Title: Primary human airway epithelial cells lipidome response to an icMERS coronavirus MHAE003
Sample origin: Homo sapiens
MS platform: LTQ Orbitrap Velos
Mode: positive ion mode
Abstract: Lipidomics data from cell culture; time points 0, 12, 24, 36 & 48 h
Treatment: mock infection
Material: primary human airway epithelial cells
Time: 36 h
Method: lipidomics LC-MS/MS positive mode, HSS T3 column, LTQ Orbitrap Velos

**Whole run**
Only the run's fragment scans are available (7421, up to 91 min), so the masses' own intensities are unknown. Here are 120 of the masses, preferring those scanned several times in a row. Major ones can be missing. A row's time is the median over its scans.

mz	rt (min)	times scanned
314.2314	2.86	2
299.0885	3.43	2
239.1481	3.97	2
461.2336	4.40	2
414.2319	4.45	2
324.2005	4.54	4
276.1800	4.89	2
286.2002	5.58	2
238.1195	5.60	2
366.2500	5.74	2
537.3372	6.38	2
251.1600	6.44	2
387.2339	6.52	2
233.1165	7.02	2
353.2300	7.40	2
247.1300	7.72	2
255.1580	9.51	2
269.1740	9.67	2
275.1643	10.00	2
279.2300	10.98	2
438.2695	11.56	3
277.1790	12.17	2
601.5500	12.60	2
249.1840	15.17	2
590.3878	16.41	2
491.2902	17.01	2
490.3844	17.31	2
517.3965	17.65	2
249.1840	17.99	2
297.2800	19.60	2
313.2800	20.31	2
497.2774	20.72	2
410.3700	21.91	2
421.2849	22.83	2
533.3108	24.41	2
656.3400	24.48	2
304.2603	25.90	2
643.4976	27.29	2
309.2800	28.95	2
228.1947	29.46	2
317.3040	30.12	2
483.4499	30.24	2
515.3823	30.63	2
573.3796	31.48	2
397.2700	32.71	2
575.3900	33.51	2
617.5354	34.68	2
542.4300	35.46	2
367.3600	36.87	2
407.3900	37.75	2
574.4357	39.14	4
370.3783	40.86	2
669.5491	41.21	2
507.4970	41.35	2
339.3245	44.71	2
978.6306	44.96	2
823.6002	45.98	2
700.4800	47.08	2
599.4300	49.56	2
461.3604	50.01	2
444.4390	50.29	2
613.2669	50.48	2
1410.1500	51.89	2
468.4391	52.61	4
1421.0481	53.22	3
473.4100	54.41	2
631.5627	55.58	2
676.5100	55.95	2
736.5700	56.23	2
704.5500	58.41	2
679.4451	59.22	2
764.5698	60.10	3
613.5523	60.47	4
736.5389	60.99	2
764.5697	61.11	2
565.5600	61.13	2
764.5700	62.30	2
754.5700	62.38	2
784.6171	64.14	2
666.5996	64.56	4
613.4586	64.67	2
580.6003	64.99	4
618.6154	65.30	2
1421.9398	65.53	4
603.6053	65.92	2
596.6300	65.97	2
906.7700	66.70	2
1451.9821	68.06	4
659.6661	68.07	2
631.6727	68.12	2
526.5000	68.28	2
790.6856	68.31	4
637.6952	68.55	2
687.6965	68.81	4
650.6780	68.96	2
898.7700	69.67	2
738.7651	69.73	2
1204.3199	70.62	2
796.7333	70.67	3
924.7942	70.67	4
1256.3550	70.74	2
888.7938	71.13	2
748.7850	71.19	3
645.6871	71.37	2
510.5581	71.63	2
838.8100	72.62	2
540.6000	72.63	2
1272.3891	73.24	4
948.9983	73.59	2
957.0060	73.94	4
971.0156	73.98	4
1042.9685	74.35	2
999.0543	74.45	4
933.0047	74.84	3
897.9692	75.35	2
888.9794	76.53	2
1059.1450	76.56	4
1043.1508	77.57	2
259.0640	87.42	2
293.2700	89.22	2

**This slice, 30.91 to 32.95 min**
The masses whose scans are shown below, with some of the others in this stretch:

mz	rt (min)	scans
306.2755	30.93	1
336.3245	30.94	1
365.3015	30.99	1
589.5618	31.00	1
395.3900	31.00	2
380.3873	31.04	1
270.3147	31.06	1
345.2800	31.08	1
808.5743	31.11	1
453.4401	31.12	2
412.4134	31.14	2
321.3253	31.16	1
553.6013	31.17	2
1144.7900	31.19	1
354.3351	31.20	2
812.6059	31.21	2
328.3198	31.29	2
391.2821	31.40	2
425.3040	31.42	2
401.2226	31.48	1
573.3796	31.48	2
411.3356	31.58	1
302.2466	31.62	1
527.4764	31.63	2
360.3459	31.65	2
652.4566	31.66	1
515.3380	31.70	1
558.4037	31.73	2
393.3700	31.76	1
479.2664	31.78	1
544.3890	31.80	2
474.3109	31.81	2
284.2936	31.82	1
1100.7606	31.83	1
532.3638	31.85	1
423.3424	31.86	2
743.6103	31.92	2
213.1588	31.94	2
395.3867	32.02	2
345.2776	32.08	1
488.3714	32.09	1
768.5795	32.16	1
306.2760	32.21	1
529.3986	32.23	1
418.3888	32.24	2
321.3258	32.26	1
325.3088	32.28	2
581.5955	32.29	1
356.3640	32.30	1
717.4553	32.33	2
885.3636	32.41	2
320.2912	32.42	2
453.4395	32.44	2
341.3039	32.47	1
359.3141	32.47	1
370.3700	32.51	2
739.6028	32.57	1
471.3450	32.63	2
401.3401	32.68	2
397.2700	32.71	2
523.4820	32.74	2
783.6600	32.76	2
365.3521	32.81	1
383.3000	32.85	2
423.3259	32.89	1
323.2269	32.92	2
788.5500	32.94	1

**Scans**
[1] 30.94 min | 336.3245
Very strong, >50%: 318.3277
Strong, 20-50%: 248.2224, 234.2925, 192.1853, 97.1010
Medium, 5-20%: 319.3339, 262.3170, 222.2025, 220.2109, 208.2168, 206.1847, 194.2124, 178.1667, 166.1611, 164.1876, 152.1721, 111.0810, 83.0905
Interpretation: Fragments with one fitting formula: 111.0810 C7H11O+, 97.1010 C7H13+. Formula: undetermined. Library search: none.

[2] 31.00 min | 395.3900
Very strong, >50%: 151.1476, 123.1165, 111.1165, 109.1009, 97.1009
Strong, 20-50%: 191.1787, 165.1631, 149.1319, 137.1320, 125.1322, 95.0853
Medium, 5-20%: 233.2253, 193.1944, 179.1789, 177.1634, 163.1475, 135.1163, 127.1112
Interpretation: Likely formula C26H50O2 ([M+H]+, ion C26H51O2+).
Peak formulas, by exact mass: 95.0853 = C7H11+ | 97.1009 = C7H13+ | 109.1009 = C8H13+ | 111.1165 = C8H15+ | 123.1165 = C9H15+ | 125.1322 = C9H17+ | 127.1112 = C8H15O+ | 135.1163 = C10H15+ | 137.1320 = C10H17+ | 149.1319 = C11H17+ | 151.1476 = C11H19+ | 163.1475 = C12H19+ | 165.1631 = C12H21+ | 177.1634 = C13H21+ | 179.1789 = C13H23+ | 191.1787 = C14H23+ | 193.1944 = C14H25+

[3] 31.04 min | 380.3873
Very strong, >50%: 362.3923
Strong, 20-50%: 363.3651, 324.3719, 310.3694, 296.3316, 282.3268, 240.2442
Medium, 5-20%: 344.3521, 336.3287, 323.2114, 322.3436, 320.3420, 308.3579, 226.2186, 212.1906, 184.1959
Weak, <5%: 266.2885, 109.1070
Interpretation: Best ion formula, uncertain: C25H50NO+.

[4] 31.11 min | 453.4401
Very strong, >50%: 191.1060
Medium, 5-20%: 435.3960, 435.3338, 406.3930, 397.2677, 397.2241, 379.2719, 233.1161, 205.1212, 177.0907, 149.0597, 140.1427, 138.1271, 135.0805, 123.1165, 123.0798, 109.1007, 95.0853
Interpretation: Fragments with one fitting formula: 140.1427 C9H18N+, 138.1271 C9H16N+, 135.0805 C9H11O+, 123.1165 C9H15+, 109.1007 C8H13+, 95.0853 C7H11+. Formula candidates: C28H57N2O2+ 0.11. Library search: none.

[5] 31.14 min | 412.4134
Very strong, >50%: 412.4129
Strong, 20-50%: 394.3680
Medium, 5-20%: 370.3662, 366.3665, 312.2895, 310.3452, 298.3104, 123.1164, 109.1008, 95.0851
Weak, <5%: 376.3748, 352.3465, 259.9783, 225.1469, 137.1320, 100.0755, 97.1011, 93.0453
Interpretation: Best ion formula, uncertain: C26H54NO2+.
Peak formulas, by exact mass: 95.0851 = C7H11+ | 97.1011 = C7H13+ | 100.0755 = C5H10NO+ | 109.1008 = C8H13+ | 123.1164 = C9H15+ | 137.1320 = C10H17+ | 298.3104 = C19H40NO+ | 310.3452 = C21H44N+ | 312.2895 = C19H38NO2+ | 370.3662 = C23H48NO2+ | 412.4129 = C26H54NO2+ (precursor)
Ranked candidates for C26H53NO2 [M+H]+: 2-(icosylamino)-4-methylpentanoic acid, CCCCCCCCCCCCCCCCCCCCNC(CC(C)C)C(=O)O: 0.24 | CCCCCCCCCCCCCCCCCCCCNC(C(=O)O)C(C)CC: 0.09 | not listed: 0.67

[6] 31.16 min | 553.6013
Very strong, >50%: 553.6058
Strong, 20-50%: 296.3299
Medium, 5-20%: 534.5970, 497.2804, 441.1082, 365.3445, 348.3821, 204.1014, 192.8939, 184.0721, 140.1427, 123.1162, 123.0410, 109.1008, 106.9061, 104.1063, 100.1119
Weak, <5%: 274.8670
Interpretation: Fragments with one fitting formula: 140.1427 C9H18N+, 123.1162 C9H15+, 109.1008 C8H13+, 104.1063 C5H14NO+, 100.1119 C6H14N+. Formula: undetermined. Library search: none.

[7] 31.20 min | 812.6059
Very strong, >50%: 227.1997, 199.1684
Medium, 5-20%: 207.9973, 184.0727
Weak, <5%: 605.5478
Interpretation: [M+NH4]+ of C42H82O13; probably CCCCCCCCCCCC(=O)OCCOCCOCCOCCOCCOCCOCCOCCOCCOCCOC(=O)CCCCCCCCC or a near isomer.
Peak formulas, by exact mass: 199.1684 = C12H23O2+ | 227.1997 = C14H27O2+ | 605.5478 = C39H73O4+

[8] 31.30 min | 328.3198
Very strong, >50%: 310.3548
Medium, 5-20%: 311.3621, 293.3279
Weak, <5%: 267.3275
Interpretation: Ion formula C20H42NO2+; adduct and structure open. Some main peaks are unassigned, so the spectrum may be mixed.

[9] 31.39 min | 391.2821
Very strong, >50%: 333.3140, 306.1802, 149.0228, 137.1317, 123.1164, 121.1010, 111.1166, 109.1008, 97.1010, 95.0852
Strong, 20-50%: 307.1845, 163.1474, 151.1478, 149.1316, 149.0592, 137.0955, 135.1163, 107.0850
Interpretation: Likely formula C24H38O4 ([M+H]+, ion C24H39O4+).
Peak formulas, by exact mass: 95.0852 = C7H11+ | 97.1010 = C7H13+ | 107.0850 = C8H11+ | 109.1008 = C8H13+ | 111.1166 = C8H15+ | 121.1010 = C9H13+ | 123.1164 = C9H15+ | 135.1163 = C10H15+ | 137.0955 = C9H13O+ | 137.1317 = C10H17+ | 149.0228 = C8H5O3+ | 149.0592 = C9H9O2+ | 149.1316 = C11H17+ | 151.1478 = C11H19+ | 163.1474 = C12H19+ | 306.1802 = C18H26O4+•

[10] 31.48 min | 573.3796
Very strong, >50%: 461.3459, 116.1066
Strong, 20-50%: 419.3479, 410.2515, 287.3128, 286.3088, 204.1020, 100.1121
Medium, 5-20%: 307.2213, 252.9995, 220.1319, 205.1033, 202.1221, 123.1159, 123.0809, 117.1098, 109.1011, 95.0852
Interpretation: Fragments with one fitting formula: 123.1159 C9H15+, 123.0809 C8H11O+, 109.1011 C8H13+, 100.1121 C6H14N+, 95.0852 C7H11+. Formula: undetermined. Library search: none.

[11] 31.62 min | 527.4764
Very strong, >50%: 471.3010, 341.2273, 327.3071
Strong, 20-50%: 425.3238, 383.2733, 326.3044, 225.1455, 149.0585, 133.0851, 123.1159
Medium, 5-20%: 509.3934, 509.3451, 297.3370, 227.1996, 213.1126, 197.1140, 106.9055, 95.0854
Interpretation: Fragments with one fitting formula: 123.1159 C9H15+, 95.0854 C7H11+. Formula: undetermined. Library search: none.

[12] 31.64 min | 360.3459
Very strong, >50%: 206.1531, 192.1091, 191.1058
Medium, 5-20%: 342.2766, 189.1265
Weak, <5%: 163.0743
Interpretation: Best ion formula, uncertain: C21H46NO3+.

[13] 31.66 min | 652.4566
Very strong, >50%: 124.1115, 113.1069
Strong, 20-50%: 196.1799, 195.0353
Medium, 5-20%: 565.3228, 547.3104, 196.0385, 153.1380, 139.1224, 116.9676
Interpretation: Fragments with one fitting formula: 153.1380 C9H17N2+, 139.1224 C8H15N2+, 124.1115 C8H14N+, 113.1069 C6H13N2+. Formula: undetermined. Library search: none.

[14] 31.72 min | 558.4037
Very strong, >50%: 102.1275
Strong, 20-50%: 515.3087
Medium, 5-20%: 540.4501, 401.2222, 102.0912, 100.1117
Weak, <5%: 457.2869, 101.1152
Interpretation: Fragments with one fitting formula: 102.1275 C6H16N+, 100.1117 C6H14N+. Formula: undetermined. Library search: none.

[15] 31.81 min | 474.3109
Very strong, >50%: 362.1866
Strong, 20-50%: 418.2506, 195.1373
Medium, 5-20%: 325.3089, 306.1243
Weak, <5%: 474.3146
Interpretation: Mass differences fit C4H8 to 418.2506. Formula candidates: C28H45NO3P+ 0.12. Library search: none.

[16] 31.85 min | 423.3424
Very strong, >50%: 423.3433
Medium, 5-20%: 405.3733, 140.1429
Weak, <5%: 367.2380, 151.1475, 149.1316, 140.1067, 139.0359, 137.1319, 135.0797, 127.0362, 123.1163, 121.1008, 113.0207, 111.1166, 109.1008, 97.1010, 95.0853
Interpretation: Fragments with one fitting formula: 151.1475 C11H19+, 149.1316 C11H17+, 140.1429 C9H18N+, 137.1319 C10H17+, 123.1163 C9H15+, 121.1008 C9H13+, 111.1166 C8H15+, 109.1008 C8H13+, 97.1010 C7H13+, 95.0853 C7H11+. Formula: undetermined. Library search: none.

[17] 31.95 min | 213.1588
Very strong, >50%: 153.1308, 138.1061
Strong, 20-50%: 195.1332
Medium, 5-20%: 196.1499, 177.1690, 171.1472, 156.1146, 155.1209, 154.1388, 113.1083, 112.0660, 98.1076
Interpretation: Ion formula C11H21N2O2+; adduct and structure open. A better scan would help confirm this. Some main peaks are unassigned, so the spectrum may be mixed.

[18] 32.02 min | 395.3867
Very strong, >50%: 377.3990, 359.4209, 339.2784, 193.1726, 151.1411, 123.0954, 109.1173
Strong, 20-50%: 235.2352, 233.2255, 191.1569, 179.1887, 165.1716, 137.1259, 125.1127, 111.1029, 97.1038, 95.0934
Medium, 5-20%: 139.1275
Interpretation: Ion formula C26H51O2+; adduct and structure open. A better scan would help confirm this. Some main peaks are unassigned, so the spectrum may be mixed.

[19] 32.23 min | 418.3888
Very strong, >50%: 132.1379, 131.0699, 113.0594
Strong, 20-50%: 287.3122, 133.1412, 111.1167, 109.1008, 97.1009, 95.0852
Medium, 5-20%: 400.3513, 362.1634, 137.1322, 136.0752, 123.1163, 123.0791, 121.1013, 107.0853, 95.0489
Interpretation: Fragments with one fitting formula: 137.1322 C10H17+, 132.1379 C7H18NO+, 123.1163 C9H15+, 121.1013 C9H13+, 111.1167 C8H15+, 109.1008 C8H13+, 107.0853 C8H11+, 97.1009 C7H13+, 95.0852 C7H11+. Formula candidates: C24H52NO4+ 0.36. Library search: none.

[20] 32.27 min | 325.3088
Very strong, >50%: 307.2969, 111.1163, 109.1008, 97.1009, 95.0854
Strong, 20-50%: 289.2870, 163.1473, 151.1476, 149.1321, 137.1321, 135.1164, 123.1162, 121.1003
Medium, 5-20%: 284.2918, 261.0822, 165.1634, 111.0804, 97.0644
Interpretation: Likely formula C21H40O2 ([M+H]+, ion C21H41O2+). Class: Fatty Acyls.
Peak formulas, by exact mass: 95.0854 = C7H11+ | 97.0644 = C6H9O+ | 97.1009 = C7H13+ | 109.1008 = C8H13+ | 111.0804 = C7H11O+ | 111.1163 = C8H15+ | 121.1003 = C9H13+ | 123.1162 = C9H15+ | 135.1164 = C10H15+ | 137.1321 = C10H17+ | 149.1321 = C11H17+ | 151.1476 = C11H19+ | 163.1473 = C12H19+ | 165.1634 = C12H21+ | 289.2870 = C21H37+ | 307.2969 = C21H39O+

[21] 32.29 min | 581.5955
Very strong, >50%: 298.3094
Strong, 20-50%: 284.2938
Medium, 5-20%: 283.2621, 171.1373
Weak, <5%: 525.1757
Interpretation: Formula candidates: C37H77N2O2+ 0.35. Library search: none.

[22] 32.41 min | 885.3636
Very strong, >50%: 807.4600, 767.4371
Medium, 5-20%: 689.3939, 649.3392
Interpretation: Best ion formula, uncertain: C53H59O8P2+. A better scan would help confirm this.

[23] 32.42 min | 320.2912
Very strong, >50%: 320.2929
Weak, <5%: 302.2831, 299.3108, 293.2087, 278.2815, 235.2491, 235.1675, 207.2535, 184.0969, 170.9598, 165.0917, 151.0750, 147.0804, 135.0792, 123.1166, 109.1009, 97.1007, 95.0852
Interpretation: Best ion formula, uncertain: C21H38NO+.
Peak formulas, by exact mass: 95.0852 = C7H11+ | 97.1007 = C7H13+ | 109.1009 = C8H13+ | 123.1166 = C9H15+ | 135.0792 = C9H11O+ | 147.0804 = C10H11O+ | 278.2815 = C19H36N+ | 302.2831 = C21H36N+ | 320.2929 = C21H38NO+ (precursor)

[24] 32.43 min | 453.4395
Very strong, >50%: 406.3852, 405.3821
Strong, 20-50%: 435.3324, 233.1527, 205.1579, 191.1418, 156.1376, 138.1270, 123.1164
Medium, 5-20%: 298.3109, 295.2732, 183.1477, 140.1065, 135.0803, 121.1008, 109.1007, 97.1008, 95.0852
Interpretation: Fragments with one fitting formula: 138.1270 C9H16N+, 123.1164 C9H15+, 121.1008 C9H13+, 109.1007 C8H13+, 97.1008 C7H13+, 95.0852 C7H11+. Formula: undetermined. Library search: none.

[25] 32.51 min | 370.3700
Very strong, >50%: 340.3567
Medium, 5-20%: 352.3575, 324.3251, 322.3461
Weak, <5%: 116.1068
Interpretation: Best ion formula, uncertain: C23H48NO2+.
Peak formulas, by exact mass: 116.1068 = C6H14NO+ | 322.3461 = C22H44N+ | 324.3251 = C21H42NO+ | 340.3567 = C22H46NO+ | 352.3575 = C23H46NO+

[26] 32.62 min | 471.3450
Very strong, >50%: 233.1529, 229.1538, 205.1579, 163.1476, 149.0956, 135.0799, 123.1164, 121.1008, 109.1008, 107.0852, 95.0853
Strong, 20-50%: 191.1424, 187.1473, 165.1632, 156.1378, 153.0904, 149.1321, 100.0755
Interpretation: Likely formula C30H46O4 ([M+H]+, ion C30H47O4+).
Peak formulas, by exact mass: 95.0853 = C7H11+ | 107.0852 = C8H11+ | 109.1008 = C8H13+ | 121.1008 = C9H13+ | 123.1164 = C9H15+ | 135.0799 = C9H11O+ | 149.0956 = C10H13O+ | 149.1321 = C11H17+ | 153.0904 = C9H13O2+ | 163.1476 = C12H19+ | 165.1632 = C12H21+ | 187.1473 = C14H19+ | 191.1424 = C13H19O+ | 205.1579 = C14H21O+ | 233.1529 = C15H21O2+

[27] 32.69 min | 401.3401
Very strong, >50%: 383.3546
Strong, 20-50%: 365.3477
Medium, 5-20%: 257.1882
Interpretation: Ion formula C27H45O2+; adduct and structure open. A better scan would help confirm this. Some main peaks are unassigned, so the spectrum may be mixed.

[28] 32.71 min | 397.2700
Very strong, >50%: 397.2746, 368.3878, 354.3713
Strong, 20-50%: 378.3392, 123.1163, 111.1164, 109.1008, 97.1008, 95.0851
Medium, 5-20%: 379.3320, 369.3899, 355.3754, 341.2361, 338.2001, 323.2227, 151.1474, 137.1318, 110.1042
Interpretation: Fragments with one fitting formula: 151.1474 C11H19+, 137.1318 C10H17+, 123.1163 C9H15+, 111.1164 C8H15+, 109.1008 C8H13+, 97.1008 C7H13+, 95.0851 C7H11+. Formula: undetermined. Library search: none.

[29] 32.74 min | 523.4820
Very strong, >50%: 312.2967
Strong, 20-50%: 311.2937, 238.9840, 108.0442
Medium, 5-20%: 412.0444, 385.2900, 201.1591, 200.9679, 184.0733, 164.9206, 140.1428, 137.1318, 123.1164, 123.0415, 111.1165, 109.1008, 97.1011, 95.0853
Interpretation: Fragments with one fitting formula: 140.1428 C9H18N+, 137.1318 C10H17+, 123.1164 C9H15+, 111.1165 C8H15+, 109.1008 C8H13+, 97.1011 C7H13+, 95.0853 C7H11+. Formula: undetermined. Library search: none.

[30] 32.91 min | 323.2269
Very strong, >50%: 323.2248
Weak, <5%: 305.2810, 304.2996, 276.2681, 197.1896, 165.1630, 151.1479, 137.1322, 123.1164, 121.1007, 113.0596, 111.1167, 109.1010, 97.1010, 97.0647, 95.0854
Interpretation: Fragments with one fitting formula: 151.1479 C11H19+, 137.1322 C10H17+, 123.1164 C9H15+, 121.1007 C9H13+, 111.1167 C8H15+, 109.1010 C8H13+, 97.1010 C7H13+, 95.0854 C7H11+. Formula: undetermined. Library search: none.

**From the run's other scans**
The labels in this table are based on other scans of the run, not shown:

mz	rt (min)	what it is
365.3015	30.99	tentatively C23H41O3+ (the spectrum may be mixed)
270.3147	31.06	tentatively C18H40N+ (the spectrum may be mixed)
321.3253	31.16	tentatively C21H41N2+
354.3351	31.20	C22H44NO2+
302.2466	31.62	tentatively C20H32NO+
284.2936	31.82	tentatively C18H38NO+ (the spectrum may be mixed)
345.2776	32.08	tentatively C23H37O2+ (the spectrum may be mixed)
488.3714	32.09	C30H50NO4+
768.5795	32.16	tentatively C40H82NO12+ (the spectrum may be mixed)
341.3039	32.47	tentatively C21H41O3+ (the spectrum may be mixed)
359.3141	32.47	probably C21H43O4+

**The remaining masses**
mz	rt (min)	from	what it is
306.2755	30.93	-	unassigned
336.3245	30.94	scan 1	unassigned
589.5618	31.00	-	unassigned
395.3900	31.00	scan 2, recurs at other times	probably C26H50O2 [M+H]+ (perhaps background, or a peak's tail)
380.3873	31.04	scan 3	tentatively C25H50NO+
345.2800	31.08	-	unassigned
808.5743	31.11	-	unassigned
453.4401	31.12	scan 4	unassigned
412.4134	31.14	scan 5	tentatively C26H54NO2+
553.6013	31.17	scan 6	unassigned
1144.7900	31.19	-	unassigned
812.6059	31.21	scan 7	likely CCCCCCCCCCCC(=O)OCCOCCOCCOCCOCCOCCOCCOCCOCCOCCOC(=O)CCCCCCCCC or an isomer, C42H82O13 [M+NH4]+, usually a lab contaminant
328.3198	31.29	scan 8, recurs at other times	probably C20H42NO2+ (the spectrum may be mixed) (perhaps background, or a peak's tail)
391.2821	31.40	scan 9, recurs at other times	probably C24H38O4 [M+H]+ (perhaps background, or a peak's tail)
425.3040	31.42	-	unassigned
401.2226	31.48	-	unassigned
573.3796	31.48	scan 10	unassigned
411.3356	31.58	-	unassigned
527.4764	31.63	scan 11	unassigned
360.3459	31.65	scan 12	tentatively C21H46NO3+
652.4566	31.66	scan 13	unassigned
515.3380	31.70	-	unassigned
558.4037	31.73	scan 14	unassigned
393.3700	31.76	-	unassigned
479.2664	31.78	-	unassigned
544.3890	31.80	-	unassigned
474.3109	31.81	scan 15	unassigned
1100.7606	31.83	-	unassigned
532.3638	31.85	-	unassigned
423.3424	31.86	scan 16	unassigned
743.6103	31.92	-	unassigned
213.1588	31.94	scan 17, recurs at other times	probably C11H21N2O2+ (the spectrum may be mixed) (perhaps background, or a peak's tail)
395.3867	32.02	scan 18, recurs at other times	probably C26H51O2+ (the spectrum may be mixed) (perhaps background, or a peak's tail)
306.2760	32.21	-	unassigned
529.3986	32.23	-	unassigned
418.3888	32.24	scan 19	unassigned
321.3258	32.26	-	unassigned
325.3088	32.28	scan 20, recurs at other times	probably C21H40O2 [M+H]+ (perhaps background, or a peak's tail)
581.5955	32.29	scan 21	unassigned
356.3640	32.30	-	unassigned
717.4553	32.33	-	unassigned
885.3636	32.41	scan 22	tentatively C53H59O8P2+
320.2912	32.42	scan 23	tentatively C21H38NO+
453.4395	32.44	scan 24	unassigned
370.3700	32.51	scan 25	tentatively C23H48NO2+
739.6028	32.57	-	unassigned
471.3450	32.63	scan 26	probably C30H46O4 [M+H]+
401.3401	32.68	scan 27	probably C27H45O2+ (the spectrum may be mixed)
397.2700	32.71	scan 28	unassigned
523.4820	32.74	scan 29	unassigned
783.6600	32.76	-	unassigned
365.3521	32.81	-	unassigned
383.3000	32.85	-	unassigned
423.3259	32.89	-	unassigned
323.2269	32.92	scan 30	unassigned
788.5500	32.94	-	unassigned